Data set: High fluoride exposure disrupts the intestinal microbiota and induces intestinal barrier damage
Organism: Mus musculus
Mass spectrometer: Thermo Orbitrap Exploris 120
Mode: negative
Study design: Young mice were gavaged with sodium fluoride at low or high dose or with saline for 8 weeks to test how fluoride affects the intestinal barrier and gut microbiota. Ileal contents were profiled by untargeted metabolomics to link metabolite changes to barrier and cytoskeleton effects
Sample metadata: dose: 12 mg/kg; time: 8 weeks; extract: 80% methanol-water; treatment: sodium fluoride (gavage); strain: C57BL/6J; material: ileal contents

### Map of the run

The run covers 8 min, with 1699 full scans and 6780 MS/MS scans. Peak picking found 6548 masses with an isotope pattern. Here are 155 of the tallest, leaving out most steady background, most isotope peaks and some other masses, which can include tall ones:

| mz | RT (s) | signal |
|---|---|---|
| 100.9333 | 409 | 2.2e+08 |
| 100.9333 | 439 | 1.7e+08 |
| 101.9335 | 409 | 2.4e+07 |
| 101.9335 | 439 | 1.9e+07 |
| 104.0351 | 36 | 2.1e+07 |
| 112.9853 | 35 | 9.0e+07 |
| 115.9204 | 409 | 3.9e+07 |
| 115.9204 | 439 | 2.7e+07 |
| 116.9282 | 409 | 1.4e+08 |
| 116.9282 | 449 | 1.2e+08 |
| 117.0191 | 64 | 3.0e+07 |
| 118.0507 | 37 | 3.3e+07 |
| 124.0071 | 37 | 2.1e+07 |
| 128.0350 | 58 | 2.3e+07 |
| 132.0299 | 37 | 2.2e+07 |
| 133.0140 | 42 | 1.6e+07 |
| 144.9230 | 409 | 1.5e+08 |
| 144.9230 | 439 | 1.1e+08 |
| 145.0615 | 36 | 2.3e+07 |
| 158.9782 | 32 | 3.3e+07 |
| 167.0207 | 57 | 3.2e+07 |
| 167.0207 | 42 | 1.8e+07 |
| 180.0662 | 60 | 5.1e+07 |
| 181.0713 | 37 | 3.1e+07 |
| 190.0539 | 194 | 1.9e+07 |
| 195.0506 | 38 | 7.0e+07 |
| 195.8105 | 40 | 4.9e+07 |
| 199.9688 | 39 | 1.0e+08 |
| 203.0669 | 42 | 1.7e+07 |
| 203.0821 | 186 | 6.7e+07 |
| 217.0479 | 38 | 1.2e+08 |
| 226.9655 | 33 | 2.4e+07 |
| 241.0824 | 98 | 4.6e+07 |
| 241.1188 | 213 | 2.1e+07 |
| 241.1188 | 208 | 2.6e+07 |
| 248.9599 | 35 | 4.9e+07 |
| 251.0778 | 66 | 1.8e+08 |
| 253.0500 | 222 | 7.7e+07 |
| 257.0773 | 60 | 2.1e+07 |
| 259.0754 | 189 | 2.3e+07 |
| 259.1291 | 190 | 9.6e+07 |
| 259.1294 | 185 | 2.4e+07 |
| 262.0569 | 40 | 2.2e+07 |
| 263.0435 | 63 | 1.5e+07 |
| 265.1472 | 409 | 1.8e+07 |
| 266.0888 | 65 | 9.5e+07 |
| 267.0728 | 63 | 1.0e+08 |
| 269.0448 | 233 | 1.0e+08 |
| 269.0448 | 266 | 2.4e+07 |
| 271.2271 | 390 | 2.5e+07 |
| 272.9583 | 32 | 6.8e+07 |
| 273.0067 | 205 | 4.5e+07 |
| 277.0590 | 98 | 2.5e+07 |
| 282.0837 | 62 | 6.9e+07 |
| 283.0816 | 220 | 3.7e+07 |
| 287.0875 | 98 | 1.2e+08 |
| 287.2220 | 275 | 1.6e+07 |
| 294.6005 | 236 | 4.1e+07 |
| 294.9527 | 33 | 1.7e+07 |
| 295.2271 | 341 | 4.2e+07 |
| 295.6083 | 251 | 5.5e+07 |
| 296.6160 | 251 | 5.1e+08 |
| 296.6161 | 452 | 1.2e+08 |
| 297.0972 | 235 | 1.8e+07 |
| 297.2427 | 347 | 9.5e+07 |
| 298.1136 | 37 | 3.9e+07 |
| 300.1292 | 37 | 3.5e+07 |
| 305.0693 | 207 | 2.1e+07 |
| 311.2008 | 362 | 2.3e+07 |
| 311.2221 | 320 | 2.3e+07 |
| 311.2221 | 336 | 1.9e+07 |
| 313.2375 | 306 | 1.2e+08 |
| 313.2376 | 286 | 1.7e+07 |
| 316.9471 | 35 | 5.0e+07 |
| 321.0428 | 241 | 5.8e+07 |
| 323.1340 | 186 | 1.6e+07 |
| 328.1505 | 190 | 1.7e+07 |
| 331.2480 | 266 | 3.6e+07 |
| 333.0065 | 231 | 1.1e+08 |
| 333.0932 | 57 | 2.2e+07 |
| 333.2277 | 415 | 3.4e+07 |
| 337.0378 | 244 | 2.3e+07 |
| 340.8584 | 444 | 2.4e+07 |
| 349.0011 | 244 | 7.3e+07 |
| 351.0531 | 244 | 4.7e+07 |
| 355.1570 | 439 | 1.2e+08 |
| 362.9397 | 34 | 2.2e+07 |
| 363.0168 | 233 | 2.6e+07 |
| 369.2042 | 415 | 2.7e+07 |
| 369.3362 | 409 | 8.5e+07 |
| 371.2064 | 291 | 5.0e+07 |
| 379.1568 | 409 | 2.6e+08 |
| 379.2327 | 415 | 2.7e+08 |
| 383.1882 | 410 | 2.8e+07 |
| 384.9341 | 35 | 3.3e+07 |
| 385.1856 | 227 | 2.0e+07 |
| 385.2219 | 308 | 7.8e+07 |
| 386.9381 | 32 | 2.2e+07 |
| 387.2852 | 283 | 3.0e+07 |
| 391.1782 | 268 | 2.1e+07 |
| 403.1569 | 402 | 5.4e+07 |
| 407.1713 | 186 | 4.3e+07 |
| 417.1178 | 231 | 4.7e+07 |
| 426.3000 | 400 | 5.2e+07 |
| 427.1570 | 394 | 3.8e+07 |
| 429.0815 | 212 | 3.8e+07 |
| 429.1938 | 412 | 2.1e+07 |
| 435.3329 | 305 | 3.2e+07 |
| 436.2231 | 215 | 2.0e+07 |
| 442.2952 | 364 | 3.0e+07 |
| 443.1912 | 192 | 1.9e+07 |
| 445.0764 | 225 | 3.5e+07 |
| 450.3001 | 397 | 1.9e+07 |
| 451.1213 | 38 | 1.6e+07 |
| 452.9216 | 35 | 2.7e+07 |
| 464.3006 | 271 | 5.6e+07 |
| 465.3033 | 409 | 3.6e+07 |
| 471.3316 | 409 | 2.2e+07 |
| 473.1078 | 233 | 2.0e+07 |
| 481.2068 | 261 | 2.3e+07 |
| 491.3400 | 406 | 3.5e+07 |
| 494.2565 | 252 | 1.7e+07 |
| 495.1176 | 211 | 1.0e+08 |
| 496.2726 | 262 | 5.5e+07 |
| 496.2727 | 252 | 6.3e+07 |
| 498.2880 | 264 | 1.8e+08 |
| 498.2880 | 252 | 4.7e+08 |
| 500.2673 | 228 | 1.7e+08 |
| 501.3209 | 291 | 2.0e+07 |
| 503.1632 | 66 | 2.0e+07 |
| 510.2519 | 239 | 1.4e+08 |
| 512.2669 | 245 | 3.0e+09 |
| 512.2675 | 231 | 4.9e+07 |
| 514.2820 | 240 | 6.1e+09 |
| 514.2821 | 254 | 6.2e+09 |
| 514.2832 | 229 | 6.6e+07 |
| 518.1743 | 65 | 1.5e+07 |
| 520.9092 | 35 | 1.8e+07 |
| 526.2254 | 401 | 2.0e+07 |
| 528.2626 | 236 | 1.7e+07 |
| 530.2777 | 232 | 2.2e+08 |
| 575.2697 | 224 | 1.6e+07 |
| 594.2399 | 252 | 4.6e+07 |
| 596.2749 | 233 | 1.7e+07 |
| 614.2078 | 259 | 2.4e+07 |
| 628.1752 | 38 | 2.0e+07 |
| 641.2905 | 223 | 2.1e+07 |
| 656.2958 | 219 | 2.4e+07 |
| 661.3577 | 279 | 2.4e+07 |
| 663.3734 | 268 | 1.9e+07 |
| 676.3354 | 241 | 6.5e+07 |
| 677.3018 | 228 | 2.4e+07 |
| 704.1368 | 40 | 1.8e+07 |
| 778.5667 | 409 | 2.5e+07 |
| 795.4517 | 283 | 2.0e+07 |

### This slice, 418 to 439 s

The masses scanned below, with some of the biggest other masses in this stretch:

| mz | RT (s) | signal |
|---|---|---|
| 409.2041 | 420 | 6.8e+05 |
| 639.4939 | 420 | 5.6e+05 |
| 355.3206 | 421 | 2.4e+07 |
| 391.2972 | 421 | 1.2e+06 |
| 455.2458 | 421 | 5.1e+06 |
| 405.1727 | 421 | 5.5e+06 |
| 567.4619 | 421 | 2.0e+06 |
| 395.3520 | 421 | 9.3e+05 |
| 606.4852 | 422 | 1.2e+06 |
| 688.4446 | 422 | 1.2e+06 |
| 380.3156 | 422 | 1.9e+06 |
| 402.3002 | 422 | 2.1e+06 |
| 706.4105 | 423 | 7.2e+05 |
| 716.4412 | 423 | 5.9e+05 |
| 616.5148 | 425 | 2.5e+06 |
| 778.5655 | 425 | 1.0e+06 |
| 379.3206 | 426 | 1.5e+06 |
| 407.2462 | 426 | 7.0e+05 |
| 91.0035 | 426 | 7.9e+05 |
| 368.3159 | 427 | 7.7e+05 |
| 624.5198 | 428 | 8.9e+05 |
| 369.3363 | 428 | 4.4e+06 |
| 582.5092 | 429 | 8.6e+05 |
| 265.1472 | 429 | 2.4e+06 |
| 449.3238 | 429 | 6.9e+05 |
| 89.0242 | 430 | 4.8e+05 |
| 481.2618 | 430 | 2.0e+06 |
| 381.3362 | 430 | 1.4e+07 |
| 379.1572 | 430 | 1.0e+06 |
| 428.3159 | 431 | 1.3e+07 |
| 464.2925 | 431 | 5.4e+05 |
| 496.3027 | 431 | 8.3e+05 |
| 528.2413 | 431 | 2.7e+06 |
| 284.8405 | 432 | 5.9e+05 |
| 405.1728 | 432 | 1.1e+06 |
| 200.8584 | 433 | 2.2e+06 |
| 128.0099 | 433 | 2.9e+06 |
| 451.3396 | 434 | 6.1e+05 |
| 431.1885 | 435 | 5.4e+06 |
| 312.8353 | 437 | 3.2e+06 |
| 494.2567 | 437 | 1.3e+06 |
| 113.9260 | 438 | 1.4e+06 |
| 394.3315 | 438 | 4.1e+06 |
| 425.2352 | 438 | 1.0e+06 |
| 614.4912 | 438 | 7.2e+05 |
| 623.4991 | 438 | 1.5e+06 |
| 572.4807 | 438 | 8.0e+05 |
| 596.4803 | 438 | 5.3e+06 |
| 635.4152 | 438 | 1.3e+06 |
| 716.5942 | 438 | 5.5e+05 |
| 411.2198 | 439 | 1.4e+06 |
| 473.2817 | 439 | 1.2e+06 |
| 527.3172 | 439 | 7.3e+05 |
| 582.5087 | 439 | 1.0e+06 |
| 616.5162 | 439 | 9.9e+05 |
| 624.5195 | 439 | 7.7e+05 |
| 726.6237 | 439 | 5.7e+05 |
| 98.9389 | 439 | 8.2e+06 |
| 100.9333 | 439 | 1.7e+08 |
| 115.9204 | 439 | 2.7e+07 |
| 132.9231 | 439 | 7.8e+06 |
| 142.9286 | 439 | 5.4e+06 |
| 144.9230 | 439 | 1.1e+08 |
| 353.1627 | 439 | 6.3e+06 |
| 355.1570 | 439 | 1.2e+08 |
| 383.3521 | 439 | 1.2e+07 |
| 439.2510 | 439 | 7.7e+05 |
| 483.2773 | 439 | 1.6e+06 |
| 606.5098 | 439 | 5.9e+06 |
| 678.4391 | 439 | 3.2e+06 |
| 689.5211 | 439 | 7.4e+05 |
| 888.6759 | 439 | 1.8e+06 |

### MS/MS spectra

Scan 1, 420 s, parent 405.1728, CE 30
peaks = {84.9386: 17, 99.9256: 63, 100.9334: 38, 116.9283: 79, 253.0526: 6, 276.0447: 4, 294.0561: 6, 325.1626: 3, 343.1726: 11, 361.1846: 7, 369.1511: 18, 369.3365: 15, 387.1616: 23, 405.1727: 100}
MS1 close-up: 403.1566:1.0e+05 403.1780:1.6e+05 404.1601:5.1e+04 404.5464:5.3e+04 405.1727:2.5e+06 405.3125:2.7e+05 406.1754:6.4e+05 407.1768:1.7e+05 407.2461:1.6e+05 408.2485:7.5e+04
Neutral losses: H2O to 387.1616, 2 H2O to 369.1511.

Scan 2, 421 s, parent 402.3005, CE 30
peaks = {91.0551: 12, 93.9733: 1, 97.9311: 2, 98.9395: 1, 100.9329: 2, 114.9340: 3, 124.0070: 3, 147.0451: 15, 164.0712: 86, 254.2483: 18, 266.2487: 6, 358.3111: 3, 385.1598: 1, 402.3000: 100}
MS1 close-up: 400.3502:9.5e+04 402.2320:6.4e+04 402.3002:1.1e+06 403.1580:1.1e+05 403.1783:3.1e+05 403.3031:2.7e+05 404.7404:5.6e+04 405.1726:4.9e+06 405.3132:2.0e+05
[M-H]- of C25H41NO3: Phe-C16:0, CCCCCCCCCCCCCCCC(=O)NC(Cc1ccccc1)C(=O)O, or an isomer much like it.
Annotated peaks: m/z 91.0551 C7H7-; m/z 147.0451 C9H7O2-; m/z 164.0712 C9H10NO2-; m/z 254.2483 C16H32NO-; m/z 266.2487 C17H32NO-; m/z 402.3000 C25H40NO3- precursor

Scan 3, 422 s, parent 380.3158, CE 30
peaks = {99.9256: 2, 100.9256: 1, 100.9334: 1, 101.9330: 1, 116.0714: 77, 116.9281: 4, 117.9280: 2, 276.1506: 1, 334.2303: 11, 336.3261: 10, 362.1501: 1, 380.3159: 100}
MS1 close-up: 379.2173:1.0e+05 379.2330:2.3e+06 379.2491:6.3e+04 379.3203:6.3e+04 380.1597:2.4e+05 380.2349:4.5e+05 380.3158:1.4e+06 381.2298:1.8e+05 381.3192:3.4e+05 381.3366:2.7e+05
A weak lead: FA 18:1 amide of norvaline, C23H43NO3, [M-H]-.
Annotated peaks: m/z 116.0714 C5H10NO2-; m/z 336.3261 C22H42NO-; m/z 380.3159 C23H42NO3- precursor

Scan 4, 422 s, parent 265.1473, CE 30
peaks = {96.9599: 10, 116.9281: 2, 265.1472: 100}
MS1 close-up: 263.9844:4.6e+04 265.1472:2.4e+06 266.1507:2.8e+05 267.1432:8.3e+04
[M-H]- of C12H26O4S: Dodecyl sulfate, CCCCCCCCCCCCOS(=O)(=O)O, or an isomer much like it.
Annotated peaks: m/z 96.9599 HO4S-; m/z 265.1472 C12H25O4S- precursor

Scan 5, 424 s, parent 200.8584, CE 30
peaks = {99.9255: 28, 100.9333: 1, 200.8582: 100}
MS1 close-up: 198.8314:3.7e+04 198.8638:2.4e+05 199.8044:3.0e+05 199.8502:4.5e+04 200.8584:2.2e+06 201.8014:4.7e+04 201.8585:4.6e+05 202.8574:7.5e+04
Reads as inorganic or metal-containing ion. A better scan would help confirm this.

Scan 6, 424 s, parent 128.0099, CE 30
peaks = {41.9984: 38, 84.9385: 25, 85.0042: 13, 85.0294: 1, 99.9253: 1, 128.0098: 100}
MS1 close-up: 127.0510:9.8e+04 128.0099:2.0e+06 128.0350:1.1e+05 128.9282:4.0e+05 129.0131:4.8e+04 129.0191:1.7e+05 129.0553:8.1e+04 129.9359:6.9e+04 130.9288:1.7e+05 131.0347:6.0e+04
Ion formula C3H2N3O3-; adduct and structure open.
Annotated peaks: m/z 41.9984 CNO-; m/z 85.0042 C2HN2O2-; m/z 128.0098 C3H2N3O3- precursor

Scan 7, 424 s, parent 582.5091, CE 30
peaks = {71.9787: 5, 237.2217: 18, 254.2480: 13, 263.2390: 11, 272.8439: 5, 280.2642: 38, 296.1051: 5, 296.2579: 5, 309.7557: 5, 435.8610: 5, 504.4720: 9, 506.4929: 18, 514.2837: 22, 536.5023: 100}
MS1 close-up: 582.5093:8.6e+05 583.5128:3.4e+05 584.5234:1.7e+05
Ion formula C35H68NO5-; adduct and structure open. Class: Sphingolipids.
Annotated peaks: m/z 237.2217 C16H29O-; m/z 254.2480 C16H32NO-; m/z 280.2642 C18H34NO-; m/z 296.2579 C18H34NO2-; m/z 506.4929 C33H64NO2-; m/z 536.5023 C34H66NO3-

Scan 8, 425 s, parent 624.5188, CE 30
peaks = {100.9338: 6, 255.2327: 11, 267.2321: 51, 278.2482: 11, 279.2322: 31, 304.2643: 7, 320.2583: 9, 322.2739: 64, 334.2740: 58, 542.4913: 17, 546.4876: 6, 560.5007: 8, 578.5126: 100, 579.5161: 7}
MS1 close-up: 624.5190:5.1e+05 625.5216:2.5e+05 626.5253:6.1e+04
Ion formula C37H70NO6-; adduct and structure open.
Annotated peaks: m/z 255.2327 C16H31O2-; m/z 267.2321 C17H31O2-; m/z 278.2482 C18H32NO-; m/z 279.2322 C18H31O2-; m/z 304.2643 C20H34NO-; m/z 320.2583 C20H34NO2-; m/z 322.2739 C20H36NO2-; m/z 334.2740 C21H36NO2-; m/z 546.4876 C35H64NO3-; m/z 578.5126 C36H68NO4-

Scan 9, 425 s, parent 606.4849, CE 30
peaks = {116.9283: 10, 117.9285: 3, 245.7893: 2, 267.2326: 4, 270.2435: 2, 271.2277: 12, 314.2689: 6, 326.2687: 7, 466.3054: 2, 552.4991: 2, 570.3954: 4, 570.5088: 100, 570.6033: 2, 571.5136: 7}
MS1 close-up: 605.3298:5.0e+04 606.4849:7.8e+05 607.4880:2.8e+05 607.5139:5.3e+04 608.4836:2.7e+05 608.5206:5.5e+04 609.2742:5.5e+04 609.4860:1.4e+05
C34H69ClNO5-; most likely C34H69NO5 as [M+Cl]-. No structure assigned.
Annotated peaks: m/z 271.2277 C16H31O3-; m/z 314.2689 C18H36NO3-; m/z 326.2687 C19H36NO3-; m/z 570.5088 C34H68NO5-

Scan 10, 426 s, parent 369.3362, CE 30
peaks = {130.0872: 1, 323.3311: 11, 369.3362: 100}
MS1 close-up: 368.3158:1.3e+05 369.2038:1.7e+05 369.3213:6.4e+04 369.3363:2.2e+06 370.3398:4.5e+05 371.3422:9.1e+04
Ion formula C23H45O3-; adduct and structure open.
Annotated peaks: m/z 323.3311 C22H43O-; m/z 369.3362 C23H45O3- precursor

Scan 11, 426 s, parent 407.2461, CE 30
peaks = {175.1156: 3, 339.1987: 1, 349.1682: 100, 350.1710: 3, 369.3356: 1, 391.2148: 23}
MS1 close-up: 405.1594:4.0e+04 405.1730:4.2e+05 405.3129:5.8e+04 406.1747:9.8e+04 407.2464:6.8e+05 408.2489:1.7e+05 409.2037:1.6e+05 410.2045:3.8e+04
Candidate ion formulas, none certain: C20H39O6S-, score 0.27.

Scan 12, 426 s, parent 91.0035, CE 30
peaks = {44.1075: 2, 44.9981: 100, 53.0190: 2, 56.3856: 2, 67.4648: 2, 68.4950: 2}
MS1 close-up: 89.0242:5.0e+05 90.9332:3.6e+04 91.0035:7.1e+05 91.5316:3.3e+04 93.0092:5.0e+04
Ion formula C2H3O4-; adduct and structure open. A better scan would help confirm this.
Annotated peaks: m/z 44.9981 CHO2-

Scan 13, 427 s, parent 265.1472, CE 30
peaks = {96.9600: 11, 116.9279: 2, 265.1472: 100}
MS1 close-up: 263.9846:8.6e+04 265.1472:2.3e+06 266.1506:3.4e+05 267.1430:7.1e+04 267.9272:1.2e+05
[M-H]- of C12H26O4S: Dodecyl sulfate, CCCCCCCCCCCCOS(=O)(=O)O, or an isomer much like it.
Annotated peaks: m/z 96.9600 HO4S-; m/z 265.1472 C12H25O4S- precursor

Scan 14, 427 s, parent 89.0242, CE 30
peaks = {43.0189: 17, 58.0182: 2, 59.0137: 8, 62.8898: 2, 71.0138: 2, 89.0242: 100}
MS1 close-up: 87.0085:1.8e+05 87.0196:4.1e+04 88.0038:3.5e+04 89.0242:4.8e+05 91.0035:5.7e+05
Ion formula C3H5O3-; adduct and structure open. May be an in-source fragment.
Annotated peaks: m/z 43.0189 C2H3O-; m/z 59.0137 C2H3O2-; m/z 71.0138 C3H3O2-; m/z 89.0242 C3H5O3- precursor

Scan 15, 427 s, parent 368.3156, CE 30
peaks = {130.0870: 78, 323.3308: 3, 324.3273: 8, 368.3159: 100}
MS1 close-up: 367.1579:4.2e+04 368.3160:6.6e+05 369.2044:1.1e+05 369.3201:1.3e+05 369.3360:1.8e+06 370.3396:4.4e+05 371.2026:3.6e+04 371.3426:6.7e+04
Tentative composition C22H42NO3-.
Ranked candidates for C22H43NO3 [M-H]-: 16% Leu-C16:0, CCCCCCCCCCCCCCCC(=O)NC(CC(C)C)C(=O)O; 8% N-Palmitoyl isoleucine, CCCCCCCCCCCCCCCC(=O)NC(C(=O)O)C(C)CC; 76% none of these
Annotated peaks: m/z 130.0870 C6H12NO2-; m/z 324.3273 C21H42NO-; m/z 368.3159 C22H42NO3- precursor

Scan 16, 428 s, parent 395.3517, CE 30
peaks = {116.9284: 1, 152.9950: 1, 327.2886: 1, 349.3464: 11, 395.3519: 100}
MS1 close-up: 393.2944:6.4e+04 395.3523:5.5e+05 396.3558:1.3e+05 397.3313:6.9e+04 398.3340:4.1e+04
Ion formula C25H47O3-; adduct and structure open. Class: Fatty Acyls.
Annotated peaks: m/z 349.3464 C24H45O-; m/z 395.3519 C25H47O3- precursor

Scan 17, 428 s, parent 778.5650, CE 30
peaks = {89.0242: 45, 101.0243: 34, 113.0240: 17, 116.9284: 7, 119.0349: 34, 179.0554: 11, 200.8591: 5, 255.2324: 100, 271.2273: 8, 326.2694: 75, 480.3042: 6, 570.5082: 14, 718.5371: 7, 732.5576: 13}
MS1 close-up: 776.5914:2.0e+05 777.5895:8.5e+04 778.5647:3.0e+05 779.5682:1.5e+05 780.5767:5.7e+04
Ion formula C41H80NO12-; adduct and structure open.
Annotated peaks: m/z 89.0242 C3H5O3-; m/z 101.0243 C4H5O3-; m/z 113.0240 C5H5O3-; m/z 119.0349 C4H7O4-; m/z 179.0554 C6H11O6-; m/z 255.2324 C16H31O2-; m/z 271.2273 C16H31O3-; m/z 326.2694 C19H36NO3-; m/z 570.5082 C34H68NO5-

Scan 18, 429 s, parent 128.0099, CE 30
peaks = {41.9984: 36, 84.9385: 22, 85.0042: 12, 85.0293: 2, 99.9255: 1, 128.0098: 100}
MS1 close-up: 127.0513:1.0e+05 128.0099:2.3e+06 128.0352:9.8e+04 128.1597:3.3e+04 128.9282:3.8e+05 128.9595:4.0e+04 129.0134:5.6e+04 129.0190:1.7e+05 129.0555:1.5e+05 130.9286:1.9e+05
Ion formula C3H2N3O3-; adduct and structure open.
Annotated peaks: m/z 41.9984 CNO-; m/z 85.0042 C2HN2O2-; m/z 128.0098 C3H2N3O3- precursor

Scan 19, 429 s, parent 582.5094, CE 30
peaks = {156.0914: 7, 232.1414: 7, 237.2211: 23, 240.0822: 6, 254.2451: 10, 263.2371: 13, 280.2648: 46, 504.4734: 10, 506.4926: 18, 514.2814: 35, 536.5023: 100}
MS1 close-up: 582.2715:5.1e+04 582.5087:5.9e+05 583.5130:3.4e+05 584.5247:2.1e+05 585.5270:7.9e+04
Ion formula C35H68NO5-; adduct and structure open.
Annotated peaks: m/z 237.2211 C16H29O-; m/z 263.2371 C18H31O-; m/z 280.2648 C18H34NO-; m/z 506.4926 C33H64NO2-; m/z 536.5023 C34H66NO3-

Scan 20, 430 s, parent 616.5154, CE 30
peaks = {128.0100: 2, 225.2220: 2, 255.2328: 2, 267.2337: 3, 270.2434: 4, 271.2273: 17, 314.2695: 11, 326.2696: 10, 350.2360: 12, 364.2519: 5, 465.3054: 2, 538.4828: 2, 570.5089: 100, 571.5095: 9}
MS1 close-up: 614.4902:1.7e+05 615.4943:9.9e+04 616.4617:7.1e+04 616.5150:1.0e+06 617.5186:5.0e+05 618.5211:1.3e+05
Ion formula C35H70NO7-; adduct and structure open.
Annotated peaks: m/z 271.2273 C16H31O3-; m/z 314.2695 C18H36NO3-; m/z 326.2696 C19H36NO3-; m/z 570.5089 C34H68NO5-

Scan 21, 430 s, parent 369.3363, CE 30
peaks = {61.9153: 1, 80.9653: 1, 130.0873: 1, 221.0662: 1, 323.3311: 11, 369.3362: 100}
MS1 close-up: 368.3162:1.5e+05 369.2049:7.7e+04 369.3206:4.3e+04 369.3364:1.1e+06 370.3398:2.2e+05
Ion formula C23H45O3-; adduct and structure open.
Annotated peaks: m/z 323.3311 C22H43O-; m/z 369.3362 C23H45O3- precursor

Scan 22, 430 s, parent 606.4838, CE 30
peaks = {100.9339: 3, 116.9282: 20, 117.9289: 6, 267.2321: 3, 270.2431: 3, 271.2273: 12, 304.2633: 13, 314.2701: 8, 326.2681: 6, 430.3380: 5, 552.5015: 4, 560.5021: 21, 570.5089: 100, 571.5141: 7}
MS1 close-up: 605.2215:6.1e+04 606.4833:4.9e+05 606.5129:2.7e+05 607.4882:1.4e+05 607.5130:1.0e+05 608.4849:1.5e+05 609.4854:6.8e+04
C34H69ClNO5-; most likely C34H69NO5 as [M+Cl]-. No structure assigned. Class: Sphingolipids.
Annotated peaks: m/z 271.2273 C16H31O3-; m/z 304.2633 C20H34NO-; m/z 314.2701 C18H36NO3-; m/z 570.5089 C34H68NO5-

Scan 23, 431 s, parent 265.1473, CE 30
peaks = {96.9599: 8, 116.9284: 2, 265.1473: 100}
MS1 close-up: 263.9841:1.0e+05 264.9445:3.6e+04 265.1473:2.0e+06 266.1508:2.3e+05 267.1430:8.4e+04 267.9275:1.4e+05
[M-H]- of C12H26O4S: Dodecyl sulfate, CCCCCCCCCCCCOS(=O)(=O)O, or an isomer much like it.
Annotated peaks: m/z 96.9599 HO4S-; m/z 265.1473 C12H25O4S- precursor

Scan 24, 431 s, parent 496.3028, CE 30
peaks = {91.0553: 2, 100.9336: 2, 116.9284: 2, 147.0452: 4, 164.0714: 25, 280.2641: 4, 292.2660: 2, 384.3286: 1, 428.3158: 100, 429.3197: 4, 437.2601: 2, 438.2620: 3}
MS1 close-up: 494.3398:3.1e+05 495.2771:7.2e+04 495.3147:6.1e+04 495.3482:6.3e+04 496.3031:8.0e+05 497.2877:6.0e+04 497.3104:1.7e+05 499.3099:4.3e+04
Tentative composition C23H47NO8P-.

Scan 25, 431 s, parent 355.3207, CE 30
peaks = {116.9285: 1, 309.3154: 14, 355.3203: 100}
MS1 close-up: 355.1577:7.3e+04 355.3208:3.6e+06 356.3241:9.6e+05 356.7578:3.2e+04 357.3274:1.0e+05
Ion formula C22H43O3-; adduct and structure open.
Annotated peaks: m/z 309.3154 C21H41O-; m/z 355.3203 C22H43O3- precursor

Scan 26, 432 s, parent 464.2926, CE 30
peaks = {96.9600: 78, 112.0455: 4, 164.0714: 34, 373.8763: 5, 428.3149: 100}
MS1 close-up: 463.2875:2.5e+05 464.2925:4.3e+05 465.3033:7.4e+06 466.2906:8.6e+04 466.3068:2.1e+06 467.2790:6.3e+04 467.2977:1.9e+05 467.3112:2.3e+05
A weak lead: FA 18:1 amide of phenylalanine, C27H43NO3, [M+Cl]-.
Annotated peaks: m/z 164.0714 C9H10NO2-; m/z 428.3149 C27H42NO3-

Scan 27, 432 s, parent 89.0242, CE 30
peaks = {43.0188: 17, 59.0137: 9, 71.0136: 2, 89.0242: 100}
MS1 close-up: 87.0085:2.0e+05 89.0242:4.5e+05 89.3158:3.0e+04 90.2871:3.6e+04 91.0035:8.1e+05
Ion formula C3H5O3-; adduct and structure open.
Annotated peaks: m/z 43.0188 C2H3O-; m/z 59.0137 C2H3O2-; m/z 71.0136 C3H3O2-; m/z 89.0242 C3H5O3- precursor

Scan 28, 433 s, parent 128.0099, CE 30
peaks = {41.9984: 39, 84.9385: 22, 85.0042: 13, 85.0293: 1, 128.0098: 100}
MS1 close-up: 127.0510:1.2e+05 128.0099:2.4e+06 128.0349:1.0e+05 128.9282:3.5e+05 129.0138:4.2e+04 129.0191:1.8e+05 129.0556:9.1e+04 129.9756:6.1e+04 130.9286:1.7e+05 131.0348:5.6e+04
Ion formula C3H2N3O3-; adduct and structure open.
Annotated peaks: m/z 41.9984 CNO-; m/z 85.0042 C2HN2O2-; m/z 128.0098 C3H2N3O3- precursor

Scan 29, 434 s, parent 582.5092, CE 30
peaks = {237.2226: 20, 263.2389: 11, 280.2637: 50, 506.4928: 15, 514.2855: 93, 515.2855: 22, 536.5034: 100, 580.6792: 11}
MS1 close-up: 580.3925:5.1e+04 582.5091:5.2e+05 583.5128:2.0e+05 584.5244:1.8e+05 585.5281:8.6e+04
Ion formula C35H68NO5-; adduct and structure open.
Annotated peaks: m/z 237.2226 C16H29O-; m/z 280.2637 C18H34NO-; m/z 506.4928 C33H64NO2-; m/z 536.5034 C34H66NO3-

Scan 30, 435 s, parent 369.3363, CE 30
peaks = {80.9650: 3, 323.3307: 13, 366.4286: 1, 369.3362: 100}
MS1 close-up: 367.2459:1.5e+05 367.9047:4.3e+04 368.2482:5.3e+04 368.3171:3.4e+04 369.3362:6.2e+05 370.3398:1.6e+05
Ion formula C23H45O3-; adduct and structure open.
Annotated peaks: m/z 323.3307 C22H43O-; m/z 369.3362 C23H45O3- precursor

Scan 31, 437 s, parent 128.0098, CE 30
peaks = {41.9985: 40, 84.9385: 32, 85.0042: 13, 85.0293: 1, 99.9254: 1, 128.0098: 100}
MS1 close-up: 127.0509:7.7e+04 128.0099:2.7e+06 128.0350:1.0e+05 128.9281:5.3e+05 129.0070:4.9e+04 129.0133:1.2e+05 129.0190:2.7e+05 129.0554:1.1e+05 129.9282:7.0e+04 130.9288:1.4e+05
Ion formula C3H2N3O3-; adduct and structure open.
Annotated peaks: m/z 41.9985 CNO-; m/z 85.0042 C2HN2O2-; m/z 128.0098 C3H2N3O3- precursor

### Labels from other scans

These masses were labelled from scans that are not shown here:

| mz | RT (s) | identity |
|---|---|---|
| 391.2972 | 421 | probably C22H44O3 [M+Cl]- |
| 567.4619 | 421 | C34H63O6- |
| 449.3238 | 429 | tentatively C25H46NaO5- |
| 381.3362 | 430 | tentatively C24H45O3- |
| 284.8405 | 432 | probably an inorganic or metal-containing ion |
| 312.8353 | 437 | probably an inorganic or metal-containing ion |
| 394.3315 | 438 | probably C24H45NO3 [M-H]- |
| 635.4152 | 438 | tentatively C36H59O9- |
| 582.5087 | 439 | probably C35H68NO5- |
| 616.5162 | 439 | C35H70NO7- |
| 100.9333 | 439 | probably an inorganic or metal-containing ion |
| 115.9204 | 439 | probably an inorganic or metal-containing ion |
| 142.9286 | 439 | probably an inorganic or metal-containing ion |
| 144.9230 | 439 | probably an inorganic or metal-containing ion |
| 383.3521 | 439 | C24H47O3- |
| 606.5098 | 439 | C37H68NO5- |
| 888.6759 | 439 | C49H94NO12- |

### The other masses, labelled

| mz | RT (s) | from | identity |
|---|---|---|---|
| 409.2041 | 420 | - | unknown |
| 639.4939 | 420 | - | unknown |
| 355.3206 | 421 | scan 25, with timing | probably [M-H]- of the molecule that gives 391.2972 (C22H44O3) |
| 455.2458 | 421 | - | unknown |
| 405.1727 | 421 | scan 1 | unknown |
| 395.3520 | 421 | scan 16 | C25H47O3- |
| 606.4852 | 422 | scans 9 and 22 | probably C34H69NO5 [M+Cl]- |
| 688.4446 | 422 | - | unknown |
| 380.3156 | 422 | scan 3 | tentatively FA 18:1 amide of norvaline, C23H43NO3 [M-H]- |
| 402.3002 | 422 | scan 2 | Phe-C16:0 or an isomer, C25H41NO3 [M-H]- |
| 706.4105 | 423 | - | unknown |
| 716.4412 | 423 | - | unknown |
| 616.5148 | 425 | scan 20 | C35H70NO7- |
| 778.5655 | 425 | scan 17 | C41H80NO12- |
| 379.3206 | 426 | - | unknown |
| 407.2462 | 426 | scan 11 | unknown |
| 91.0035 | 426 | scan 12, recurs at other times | probably C2H3O4- (perhaps background, or a peak's tail) |
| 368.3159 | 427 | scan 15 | tentatively C22H42NO3- |
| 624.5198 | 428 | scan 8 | C37H70NO6- |
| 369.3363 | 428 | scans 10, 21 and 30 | C23H45O3- |
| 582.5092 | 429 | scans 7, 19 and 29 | C35H68NO5- |
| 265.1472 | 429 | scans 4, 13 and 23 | Dodecyl sulfate or an isomer, C12H26O4S [M-H]-, usually a lab contaminant |
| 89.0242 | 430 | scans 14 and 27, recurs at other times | C3H5O3- (perhaps background, or a peak's tail) |
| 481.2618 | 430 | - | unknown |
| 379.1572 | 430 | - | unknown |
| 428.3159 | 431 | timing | probably [M-H]- of the molecule that gives 464.2925 (tentatively FA 18:1 amide of phenylalanine) |
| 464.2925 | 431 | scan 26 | tentatively FA 18:1 amide of phenylalanine, C27H43NO3 [M+Cl]- |
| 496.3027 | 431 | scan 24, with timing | tentatively C23H47NO8P-, though it may just be [M-H+HCOONa]- of the molecule that gives 464.2925 (tentatively FA 18:1 amide of phenylalanine) |
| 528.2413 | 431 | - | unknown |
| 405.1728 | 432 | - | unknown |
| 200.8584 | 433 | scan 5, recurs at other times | probably an inorganic or metal-containing ion (perhaps background, or a peak's tail) |
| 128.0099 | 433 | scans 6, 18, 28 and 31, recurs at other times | C3H2N3O3- (perhaps background, or a peak's tail) |
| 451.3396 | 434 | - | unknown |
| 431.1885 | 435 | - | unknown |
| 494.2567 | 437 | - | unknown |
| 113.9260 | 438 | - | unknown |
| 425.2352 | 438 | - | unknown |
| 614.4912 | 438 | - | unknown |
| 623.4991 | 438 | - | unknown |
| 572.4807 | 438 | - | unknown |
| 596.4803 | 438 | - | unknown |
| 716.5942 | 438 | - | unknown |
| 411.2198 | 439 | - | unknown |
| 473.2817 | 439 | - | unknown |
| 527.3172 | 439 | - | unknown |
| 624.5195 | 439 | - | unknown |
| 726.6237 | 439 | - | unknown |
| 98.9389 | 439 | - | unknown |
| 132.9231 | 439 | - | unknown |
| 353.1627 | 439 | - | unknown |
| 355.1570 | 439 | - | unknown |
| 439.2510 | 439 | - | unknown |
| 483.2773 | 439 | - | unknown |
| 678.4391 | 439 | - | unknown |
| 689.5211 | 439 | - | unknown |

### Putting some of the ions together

- At 421 s, 2 masses probably come from one molecule, C22H44O3: 391.2972 [M+Cl]- and 355.3206 [M-H]-.
- At 431 s, 2 masses probably come from one molecule, tentatively FA 18:1 amide of phenylalanine (C27H43NO3): 464.2925 [M+Cl]- and 428.3159 [M-H]-.